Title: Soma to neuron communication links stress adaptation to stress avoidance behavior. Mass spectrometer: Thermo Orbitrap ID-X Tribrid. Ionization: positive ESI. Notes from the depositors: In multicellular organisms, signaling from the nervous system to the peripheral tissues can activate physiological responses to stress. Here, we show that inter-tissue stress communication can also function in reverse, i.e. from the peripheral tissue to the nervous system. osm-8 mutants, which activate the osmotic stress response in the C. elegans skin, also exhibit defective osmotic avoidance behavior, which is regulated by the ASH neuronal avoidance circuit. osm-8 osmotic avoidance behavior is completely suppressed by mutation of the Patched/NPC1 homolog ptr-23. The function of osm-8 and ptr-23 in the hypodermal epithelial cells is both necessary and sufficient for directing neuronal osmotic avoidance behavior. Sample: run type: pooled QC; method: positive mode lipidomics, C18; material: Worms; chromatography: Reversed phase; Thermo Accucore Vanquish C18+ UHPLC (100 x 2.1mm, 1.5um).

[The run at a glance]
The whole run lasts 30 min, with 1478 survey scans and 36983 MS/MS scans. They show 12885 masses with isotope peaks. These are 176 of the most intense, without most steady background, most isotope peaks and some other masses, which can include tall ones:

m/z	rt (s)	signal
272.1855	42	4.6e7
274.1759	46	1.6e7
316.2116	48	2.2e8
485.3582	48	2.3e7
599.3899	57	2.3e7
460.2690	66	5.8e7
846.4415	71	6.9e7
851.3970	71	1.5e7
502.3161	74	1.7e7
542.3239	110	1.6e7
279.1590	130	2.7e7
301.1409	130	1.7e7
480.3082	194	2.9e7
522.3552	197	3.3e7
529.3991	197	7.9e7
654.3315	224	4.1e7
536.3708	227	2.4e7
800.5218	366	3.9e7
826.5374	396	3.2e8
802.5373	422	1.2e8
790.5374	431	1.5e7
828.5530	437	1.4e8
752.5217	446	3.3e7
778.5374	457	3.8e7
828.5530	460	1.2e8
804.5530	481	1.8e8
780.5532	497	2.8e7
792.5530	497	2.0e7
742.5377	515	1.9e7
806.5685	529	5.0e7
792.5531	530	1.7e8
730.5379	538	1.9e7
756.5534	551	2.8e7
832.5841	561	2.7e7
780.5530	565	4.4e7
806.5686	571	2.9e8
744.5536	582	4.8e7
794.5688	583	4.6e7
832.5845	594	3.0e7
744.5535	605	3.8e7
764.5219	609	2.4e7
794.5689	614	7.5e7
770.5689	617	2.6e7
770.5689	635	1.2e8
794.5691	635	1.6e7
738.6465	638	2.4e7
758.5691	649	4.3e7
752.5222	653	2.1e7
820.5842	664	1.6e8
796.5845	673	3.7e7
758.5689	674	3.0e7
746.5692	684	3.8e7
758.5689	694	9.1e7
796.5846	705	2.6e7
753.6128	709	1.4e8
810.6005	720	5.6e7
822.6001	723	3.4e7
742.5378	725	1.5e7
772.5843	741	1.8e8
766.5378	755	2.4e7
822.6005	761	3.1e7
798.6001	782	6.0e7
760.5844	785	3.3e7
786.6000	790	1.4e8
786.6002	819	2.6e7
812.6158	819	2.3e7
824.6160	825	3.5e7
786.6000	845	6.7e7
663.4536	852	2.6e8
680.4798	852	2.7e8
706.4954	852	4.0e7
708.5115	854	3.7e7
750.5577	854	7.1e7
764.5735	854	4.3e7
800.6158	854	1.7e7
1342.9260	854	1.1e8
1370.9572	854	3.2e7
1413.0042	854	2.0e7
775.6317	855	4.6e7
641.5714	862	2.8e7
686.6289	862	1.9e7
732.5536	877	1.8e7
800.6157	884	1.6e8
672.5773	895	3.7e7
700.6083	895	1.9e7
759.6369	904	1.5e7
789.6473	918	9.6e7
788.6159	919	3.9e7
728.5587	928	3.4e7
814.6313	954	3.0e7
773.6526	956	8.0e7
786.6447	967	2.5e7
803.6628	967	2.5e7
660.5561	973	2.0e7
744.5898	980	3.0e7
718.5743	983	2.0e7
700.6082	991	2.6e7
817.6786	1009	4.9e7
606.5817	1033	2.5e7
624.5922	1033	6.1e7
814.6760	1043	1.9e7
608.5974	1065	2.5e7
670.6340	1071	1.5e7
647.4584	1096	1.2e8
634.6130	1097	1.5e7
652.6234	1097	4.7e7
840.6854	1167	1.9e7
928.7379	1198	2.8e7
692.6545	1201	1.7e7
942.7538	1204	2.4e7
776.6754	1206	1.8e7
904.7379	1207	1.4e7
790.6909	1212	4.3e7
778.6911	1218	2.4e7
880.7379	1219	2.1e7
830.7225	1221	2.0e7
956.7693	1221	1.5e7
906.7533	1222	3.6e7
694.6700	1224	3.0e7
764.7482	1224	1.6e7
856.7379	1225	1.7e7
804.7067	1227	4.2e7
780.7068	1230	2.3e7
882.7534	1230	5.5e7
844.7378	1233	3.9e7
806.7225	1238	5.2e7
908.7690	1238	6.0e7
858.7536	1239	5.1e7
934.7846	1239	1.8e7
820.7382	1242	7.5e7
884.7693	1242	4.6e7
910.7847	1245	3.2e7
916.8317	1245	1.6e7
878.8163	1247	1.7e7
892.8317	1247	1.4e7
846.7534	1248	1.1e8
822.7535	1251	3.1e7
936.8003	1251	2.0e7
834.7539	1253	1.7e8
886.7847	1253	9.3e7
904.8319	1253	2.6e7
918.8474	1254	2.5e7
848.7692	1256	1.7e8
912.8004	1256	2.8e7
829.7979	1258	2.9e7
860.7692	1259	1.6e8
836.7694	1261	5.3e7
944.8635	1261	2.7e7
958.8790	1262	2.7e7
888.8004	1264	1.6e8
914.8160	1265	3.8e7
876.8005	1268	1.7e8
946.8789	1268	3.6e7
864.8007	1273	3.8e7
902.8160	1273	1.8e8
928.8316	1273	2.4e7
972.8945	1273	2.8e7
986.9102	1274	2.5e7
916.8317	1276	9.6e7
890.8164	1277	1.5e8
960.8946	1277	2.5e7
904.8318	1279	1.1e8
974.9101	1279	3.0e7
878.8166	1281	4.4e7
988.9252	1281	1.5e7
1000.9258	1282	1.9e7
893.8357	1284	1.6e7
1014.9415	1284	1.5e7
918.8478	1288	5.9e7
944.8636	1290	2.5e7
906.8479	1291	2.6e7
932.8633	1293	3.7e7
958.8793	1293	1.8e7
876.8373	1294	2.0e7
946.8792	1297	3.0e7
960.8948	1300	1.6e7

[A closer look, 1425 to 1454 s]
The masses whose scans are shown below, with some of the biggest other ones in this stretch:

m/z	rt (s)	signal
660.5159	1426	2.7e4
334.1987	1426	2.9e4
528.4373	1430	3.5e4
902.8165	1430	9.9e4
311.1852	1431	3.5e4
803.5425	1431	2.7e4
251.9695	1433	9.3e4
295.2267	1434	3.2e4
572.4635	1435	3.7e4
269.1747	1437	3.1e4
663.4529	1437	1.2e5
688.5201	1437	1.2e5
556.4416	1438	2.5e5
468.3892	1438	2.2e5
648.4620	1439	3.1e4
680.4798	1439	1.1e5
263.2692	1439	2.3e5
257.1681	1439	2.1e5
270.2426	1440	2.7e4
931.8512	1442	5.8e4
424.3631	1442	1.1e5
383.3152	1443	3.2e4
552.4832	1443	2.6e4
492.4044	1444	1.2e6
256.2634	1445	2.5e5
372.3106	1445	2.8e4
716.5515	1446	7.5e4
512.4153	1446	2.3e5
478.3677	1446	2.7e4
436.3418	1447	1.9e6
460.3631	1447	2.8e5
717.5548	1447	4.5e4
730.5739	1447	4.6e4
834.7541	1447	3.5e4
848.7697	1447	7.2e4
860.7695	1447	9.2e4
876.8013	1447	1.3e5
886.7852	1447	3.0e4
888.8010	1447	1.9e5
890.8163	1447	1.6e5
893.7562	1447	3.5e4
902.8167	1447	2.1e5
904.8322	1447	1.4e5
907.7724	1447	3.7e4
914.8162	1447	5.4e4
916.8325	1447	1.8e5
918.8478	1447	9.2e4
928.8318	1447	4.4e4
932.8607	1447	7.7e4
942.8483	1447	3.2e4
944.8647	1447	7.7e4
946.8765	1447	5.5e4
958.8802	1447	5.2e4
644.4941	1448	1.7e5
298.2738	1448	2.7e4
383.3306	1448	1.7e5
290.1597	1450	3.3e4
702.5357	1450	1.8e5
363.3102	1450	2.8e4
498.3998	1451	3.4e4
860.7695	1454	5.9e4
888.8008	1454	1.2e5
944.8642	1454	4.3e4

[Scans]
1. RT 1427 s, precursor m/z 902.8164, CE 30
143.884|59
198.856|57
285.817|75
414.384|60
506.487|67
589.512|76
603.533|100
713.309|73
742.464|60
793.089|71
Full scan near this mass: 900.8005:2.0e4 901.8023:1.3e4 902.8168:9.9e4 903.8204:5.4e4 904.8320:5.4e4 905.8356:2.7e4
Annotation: [M+NH4]+ of TG 54:3, C57H104O6 (rule-based lipid annotation).
Peaks:
  m/z 603.533 C39H71O4+
  m/z 414.384 C29H50O+•

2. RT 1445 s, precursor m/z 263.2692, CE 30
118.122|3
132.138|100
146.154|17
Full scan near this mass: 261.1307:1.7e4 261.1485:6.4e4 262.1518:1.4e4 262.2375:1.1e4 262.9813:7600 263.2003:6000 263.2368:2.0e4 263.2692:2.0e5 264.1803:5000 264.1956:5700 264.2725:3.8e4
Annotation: Tentative composition C14H35N2O2+. This scan alone may not settle the call.
Peaks:
  m/z 146.154 C8H20NO+
  m/z 132.138 C7H18NO+

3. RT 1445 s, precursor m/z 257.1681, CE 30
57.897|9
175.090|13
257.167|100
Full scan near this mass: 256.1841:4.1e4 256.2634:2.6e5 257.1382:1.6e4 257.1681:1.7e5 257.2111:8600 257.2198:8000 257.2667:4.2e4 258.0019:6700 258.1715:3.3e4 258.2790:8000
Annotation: Tentative composition C13H25N2OS+. This scan alone may not settle the call.
Peaks:
  m/z 257.167 precursor
  m/z 175.090 C7H15N2OS+

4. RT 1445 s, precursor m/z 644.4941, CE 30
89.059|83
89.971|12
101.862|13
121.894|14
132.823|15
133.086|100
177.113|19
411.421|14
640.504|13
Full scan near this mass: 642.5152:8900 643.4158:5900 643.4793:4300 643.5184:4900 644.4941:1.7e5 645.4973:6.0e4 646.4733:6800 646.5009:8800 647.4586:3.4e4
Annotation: [M+NH4]+ of C32H66O11; a weak lead is CCCCCCCCCCCCOCCOCCOCCOCCOCCOCCOCCOCCOCCOCCO or something close to it.
Peaks:
  m/z 177.113 C8H17O4+
  m/z 133.086 C6H13O3+
  m/z 89.059 C4H9O2+

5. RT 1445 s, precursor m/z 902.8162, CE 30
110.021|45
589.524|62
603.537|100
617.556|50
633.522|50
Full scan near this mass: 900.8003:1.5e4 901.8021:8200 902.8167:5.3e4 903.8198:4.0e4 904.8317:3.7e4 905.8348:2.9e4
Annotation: The ion is C57H108NO6+.

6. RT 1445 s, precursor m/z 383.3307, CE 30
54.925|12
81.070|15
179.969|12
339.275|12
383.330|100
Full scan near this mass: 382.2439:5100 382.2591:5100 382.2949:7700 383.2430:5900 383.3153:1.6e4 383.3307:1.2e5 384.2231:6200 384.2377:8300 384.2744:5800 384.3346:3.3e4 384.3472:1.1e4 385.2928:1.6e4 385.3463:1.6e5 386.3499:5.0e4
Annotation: Tentative composition C27H43O+.

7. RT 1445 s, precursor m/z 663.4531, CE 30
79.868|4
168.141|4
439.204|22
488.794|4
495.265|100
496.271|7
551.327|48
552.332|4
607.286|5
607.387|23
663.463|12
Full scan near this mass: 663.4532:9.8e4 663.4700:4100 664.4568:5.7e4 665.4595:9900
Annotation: Likely Tris(2,4-di-tert-butylphenyl)phosphate, CC(C)(C)c1ccc(OP(=O)(Oc2ccc(C(C)(C)C)cc2C(C)(C)C)Oc2ccc(C(C)(C)C)cc2C(C)(C)C)c(C(C)(C)C)c1 (C42H63O4P, [M+H]+). Class: Organic phosphoric acids and derivatives.
Ranked candidates for C42H63O4P [M+H]+:
  Tris(2,4-di-tert-butylphenyl)phosphate, CC(C)(C)c1ccc(OP(=O)(Oc2ccc(C(C)(C)C)cc2C(C)(C)C)Oc2ccc(C(C)(C)C)cc2C(C)(C)C)c(C(C)(C)C)c1 0.82
  none of these 0.18
Peaks:
  m/z 551.327 C34H48O4P+
  m/z 495.265 C30H40O4P+

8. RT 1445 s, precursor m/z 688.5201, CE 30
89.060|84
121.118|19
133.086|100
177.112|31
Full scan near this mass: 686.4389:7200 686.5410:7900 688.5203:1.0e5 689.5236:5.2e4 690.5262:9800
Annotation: [M+NH4]+ of C34H70O12; a weak lead is CCCCCCCCCCCCOCCOCCOCCOCCOCCOCCOCCOCCOCCOCCOCCO or something close to it. Class: Organooxygen compounds.
Peaks:
  m/z 177.112 C8H17O4+
  m/z 133.086 C6H13O3+
  m/z 89.060 C4H9O2+

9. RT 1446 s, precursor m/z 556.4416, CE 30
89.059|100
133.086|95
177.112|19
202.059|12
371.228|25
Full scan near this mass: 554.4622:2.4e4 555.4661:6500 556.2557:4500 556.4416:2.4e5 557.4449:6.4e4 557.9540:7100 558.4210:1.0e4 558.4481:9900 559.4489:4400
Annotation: [M+NH4]+ of C28H58O9; probably Octaethylene glycol monododecyl ether, CCCCCCCCCCCCOCCOCCOCCOCCOCCOCCOCCOCCO or a near isomer. Class: Organooxygen compounds.
Peaks:
  m/z 371.228 C16H35O9+
  m/z 177.112 C8H17O4+
  m/z 133.086 C6H13O3+
  m/z 89.059 C4H9O2+

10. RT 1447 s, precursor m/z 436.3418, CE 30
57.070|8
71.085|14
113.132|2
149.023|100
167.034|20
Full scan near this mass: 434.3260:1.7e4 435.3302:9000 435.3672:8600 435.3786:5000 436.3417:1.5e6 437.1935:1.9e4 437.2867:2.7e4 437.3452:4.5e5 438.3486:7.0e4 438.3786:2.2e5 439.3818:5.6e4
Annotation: Likely formula C26H42O4 ([M+NH4]+, ion C26H46NO4+). Class: Benzene and substituted derivatives.
Ranked candidates for C26H42O4 [M+NH4]+:
  Dinonyl phthalate, CCCCCCCCCOC(=O)c1ccccc1C(=O)OCCCCCCCCC 0.11
  Octyl decyl phthalate, CCCCCCCCCCOC(=O)c1ccccc1C(=O)OCCCCCCCC 0.05
  1-O-heptyl 2-O-undecyl benzene-1,2-dicarboxylate, CCCCCCCCCCCOC(=O)c1ccccc1C(=O)OCCCCCCC 0.04
  bis(2-ethylheptyl) benzene-1,2-dicarboxylate, CCCCCC(CC)COC(=O)c1ccccc1C(=O)OCC(CC)CCCCC 0.03
  none of these 0.77
Peaks:
  m/z 167.034 C8H7O4+
  m/z 149.023 C8H5O3+
  m/z 71.085 C5H11+
  m/z 57.070 C4H9+

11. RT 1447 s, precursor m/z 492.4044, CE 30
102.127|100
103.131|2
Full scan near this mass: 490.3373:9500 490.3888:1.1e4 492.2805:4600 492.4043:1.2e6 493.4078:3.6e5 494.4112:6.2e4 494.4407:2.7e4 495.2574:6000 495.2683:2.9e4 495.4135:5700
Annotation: Tentative composition C30H54NO4+.
Peaks:
  m/z 102.127 C6H16N+

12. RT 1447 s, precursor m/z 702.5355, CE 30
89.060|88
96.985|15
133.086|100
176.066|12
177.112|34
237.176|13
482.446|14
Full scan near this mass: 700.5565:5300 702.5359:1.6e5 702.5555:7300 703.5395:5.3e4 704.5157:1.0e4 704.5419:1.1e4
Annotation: Likely formula C35H72O12 ([M+NH4]+, ion C35H76NO12+). Class: Organooxygen compounds.
Ranked candidates for C35H72O12 [M+NH4]+:
  CCCCCCCCCCCCCOCCOCCOCCOCCOCCOCCOCCOCCOCCOCCOCCO 0.46
  CC(C)CCCCCCCCCCOCCOCCOCCOCCOCCOCCOCCOCCOCCOCCOCCO 0.04
  none of these 0.50
Peaks:
  m/z 177.112 C8H17O4+
  m/z 133.086 C6H13O3+
  m/z 89.060 C4H9O2+

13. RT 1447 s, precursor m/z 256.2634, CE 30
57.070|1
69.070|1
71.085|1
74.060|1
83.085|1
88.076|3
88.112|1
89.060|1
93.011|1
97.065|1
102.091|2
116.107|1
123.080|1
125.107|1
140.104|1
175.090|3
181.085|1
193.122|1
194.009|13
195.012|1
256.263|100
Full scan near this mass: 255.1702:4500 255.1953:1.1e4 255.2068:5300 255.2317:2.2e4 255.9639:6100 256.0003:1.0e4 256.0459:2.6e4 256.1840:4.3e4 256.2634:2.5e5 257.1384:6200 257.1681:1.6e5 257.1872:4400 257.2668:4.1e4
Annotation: Tentative composition C16H34NO+.

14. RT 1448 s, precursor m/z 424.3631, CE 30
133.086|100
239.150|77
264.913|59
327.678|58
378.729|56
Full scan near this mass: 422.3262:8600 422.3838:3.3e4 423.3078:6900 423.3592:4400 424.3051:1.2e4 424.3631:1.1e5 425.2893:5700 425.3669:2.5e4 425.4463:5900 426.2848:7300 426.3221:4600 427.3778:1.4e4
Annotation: [M+NH4]+ of C22H46O6; a weak lead is Laureth-5, CCCCCCCCCCCCOCCOCCOCCOCCOCCO or something close to it.

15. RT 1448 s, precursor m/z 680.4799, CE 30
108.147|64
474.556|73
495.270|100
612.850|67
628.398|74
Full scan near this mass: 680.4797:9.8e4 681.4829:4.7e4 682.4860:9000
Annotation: Tentative composition C42H67NO4P+. This scan alone may not settle the call. Some main peaks are unassigned, so the spectrum may be mixed.

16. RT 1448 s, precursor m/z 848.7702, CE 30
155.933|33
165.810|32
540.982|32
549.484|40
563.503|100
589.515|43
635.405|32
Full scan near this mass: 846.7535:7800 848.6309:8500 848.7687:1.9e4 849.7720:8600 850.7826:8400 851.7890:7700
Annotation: triacylglycerol; TG 50:2; C53H98O6; [M+NH4]+.
Peaks:
  m/z 563.503 C36H67O4+

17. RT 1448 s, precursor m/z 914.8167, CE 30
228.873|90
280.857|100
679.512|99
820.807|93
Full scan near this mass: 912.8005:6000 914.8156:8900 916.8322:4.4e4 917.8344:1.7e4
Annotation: Tentative composition C58H108NO6+. Some main peaks are unassigned, so the spectrum may be mixed.

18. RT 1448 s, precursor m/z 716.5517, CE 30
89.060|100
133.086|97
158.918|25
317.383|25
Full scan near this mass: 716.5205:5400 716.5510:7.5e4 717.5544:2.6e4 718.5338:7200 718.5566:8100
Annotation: Likely formula C36H74O12 ([M+NH4]+, ion C36H78NO12+).
Peaks:
  m/z 133.086 C6H13O3+
  m/z 89.060 C4H9O2+

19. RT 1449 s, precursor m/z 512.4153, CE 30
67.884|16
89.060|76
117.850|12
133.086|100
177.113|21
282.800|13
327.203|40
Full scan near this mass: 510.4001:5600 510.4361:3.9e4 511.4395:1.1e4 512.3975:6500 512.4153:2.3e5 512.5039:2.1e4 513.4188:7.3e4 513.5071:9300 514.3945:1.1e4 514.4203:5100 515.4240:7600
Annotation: Tentative composition C26H58NO8+. This scan alone may not settle the call.
Ranked candidates for C26H54O8 [M+NH4]+:
  Dodecylheptaglycol, CCCCCCCCCCCCOCCOCCOCCOCCOCCOCCOCCO 0.25
  CCCCCCOCCOCCOCCOCCOCCOCCOCCOCCCCCC 0.07
  CCCCCCCOCCOCCOCCOCCOCCOCCOCCOCCCCC 0.05
  none of these 0.63
Peaks:
  m/z 133.086 C6H13O3+
  m/z 89.060 C4H9O2+

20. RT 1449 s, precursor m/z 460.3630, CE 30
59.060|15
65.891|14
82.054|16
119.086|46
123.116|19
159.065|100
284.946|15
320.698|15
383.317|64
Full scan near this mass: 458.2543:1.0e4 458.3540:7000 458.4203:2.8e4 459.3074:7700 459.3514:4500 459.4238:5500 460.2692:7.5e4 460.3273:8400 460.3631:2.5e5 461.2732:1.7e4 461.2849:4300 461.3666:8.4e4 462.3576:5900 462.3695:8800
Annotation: Tentative composition C25H50NO6+.
Peaks:
  m/z 159.065 C7H11O4+
  m/z 123.116 C9H15+
  m/z 119.086 C9H11+

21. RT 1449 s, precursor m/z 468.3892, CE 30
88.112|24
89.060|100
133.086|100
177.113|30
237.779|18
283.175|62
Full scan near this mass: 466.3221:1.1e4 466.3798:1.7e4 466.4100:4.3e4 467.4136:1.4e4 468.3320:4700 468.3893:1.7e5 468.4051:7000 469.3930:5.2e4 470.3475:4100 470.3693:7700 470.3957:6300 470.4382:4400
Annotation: The ion is C24H54NO7+.
Peaks:
  m/z 283.175 C12H27O7+

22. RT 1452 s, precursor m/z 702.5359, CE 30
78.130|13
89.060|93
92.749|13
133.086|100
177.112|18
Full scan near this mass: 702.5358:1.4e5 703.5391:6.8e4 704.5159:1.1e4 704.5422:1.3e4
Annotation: Likely formula C35H72O12 ([M+NH4]+, ion C35H76NO12+). Class: Organooxygen compounds.
Ranked candidates for C35H72O12 [M+NH4]+:
  CCCCCCCCCCCCCOCCOCCOCCOCCOCCOCCOCCOCCOCCOCCOCCO 0.46
  CC(C)CCCCCCCCCCOCCOCCOCCOCCOCCOCCOCCOCCOCCOCCOCCO 0.04
  none of these 0.50
Peaks:
  m/z 177.112 C8H17O4+
  m/z 133.086 C6H13O3+
  m/z 89.060 C4H9O2+

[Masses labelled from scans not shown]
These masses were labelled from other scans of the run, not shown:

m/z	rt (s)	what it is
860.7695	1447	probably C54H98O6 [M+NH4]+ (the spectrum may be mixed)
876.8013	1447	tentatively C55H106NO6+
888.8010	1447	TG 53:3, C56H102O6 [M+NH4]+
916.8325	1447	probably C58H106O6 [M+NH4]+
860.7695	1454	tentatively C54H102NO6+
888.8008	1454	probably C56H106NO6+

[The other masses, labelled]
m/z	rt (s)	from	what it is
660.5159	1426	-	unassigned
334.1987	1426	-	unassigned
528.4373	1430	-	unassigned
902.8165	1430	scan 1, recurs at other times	TG 54:3, C57H104O6 [M+NH4]+ (perhaps background, or a peak's tail)
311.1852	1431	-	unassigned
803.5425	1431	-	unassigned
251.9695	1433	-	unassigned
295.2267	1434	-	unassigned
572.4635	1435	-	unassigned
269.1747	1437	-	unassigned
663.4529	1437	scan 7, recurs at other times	likely Tris(2,4-di-tert-butylphenyl)phosphate, C42H63O4P [M+H]+, usually a lab contaminant (perhaps background, or a peak's tail)
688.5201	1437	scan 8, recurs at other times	tentatively CCCCCCCCCCCCOCCOCCOCCOCCOCCOCCOCCOCCOCCOCCOCCO or an isomer, C34H70O12 [M+NH4]+, usually a lab contaminant (perhaps background, or a peak's tail)
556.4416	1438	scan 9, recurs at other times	likely Octaethylene glycol monododecyl ether or an isomer, C28H58O9 [M+NH4]+, usually a lab contaminant (perhaps background, or a peak's tail)
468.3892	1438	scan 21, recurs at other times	C24H54NO7+ (perhaps background, or a peak's tail)
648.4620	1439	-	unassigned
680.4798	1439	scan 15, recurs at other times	tentatively C42H67NO4P+ (the spectrum may be mixed) (perhaps background, or a peak's tail)
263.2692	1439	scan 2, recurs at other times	tentatively C14H35N2O2+ (perhaps background, or a peak's tail)
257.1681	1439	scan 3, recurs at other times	tentatively C13H25N2OS+ (perhaps background, or a peak's tail)
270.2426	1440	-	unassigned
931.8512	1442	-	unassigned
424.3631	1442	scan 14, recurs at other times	tentatively Laureth-5 or an isomer, C22H46O6 [M+NH4]+, usually a lab contaminant (perhaps background, or a peak's tail)
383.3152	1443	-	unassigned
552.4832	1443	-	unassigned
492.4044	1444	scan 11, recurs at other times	tentatively C30H54NO4+ (perhaps background, or a peak's tail)
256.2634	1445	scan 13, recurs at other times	tentatively C16H34NO+ (perhaps background, or a peak's tail)
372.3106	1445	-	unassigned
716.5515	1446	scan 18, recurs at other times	probably C36H74O12 [M+NH4]+ (perhaps background, or a peak's tail)
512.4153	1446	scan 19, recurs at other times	tentatively C26H58NO8+ (perhaps background, or a peak's tail)
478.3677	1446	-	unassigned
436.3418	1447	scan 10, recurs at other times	probably C26H42O4 [M+NH4]+ (perhaps background, or a peak's tail)
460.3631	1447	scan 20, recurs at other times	tentatively C25H50NO6+ (perhaps background, or a peak's tail)
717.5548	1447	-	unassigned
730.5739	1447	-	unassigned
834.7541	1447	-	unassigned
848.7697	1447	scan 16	TG 50:2, C53H98O6 [M+NH4]+
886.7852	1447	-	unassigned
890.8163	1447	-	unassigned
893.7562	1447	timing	probably [M+Na]+ of the molecule that gives 888.8010 (TG 53:3)
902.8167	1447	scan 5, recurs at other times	probably C57H108NO6+ (perhaps background, or a peak's tail)
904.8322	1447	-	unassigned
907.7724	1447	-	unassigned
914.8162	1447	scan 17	tentatively C58H108NO6+ (the spectrum may be mixed)
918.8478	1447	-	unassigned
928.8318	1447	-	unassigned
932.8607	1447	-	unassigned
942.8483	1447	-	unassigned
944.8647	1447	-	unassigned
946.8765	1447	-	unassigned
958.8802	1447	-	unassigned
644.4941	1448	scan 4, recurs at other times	tentatively CCCCCCCCCCCCOCCOCCOCCOCCOCCOCCOCCOCCOCCOCCO or an isomer, C32H66O11 [M+NH4]+, usually a lab contaminant (perhaps background, or a peak's tail)
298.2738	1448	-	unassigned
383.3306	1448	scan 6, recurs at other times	tentatively C27H43O+ (perhaps background, or a peak's tail)
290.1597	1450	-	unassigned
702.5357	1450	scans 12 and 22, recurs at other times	probably C35H72O12 [M+NH4]+ (perhaps background, or a peak's tail)
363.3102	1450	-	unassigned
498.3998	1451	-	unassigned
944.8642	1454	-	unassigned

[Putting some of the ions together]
- At 1447 s, 2 masses probably come from one molecule, TG 53:3 (C56H102O6): 888.8010 [M+NH4]+ and 893.7562 [M+Na]+.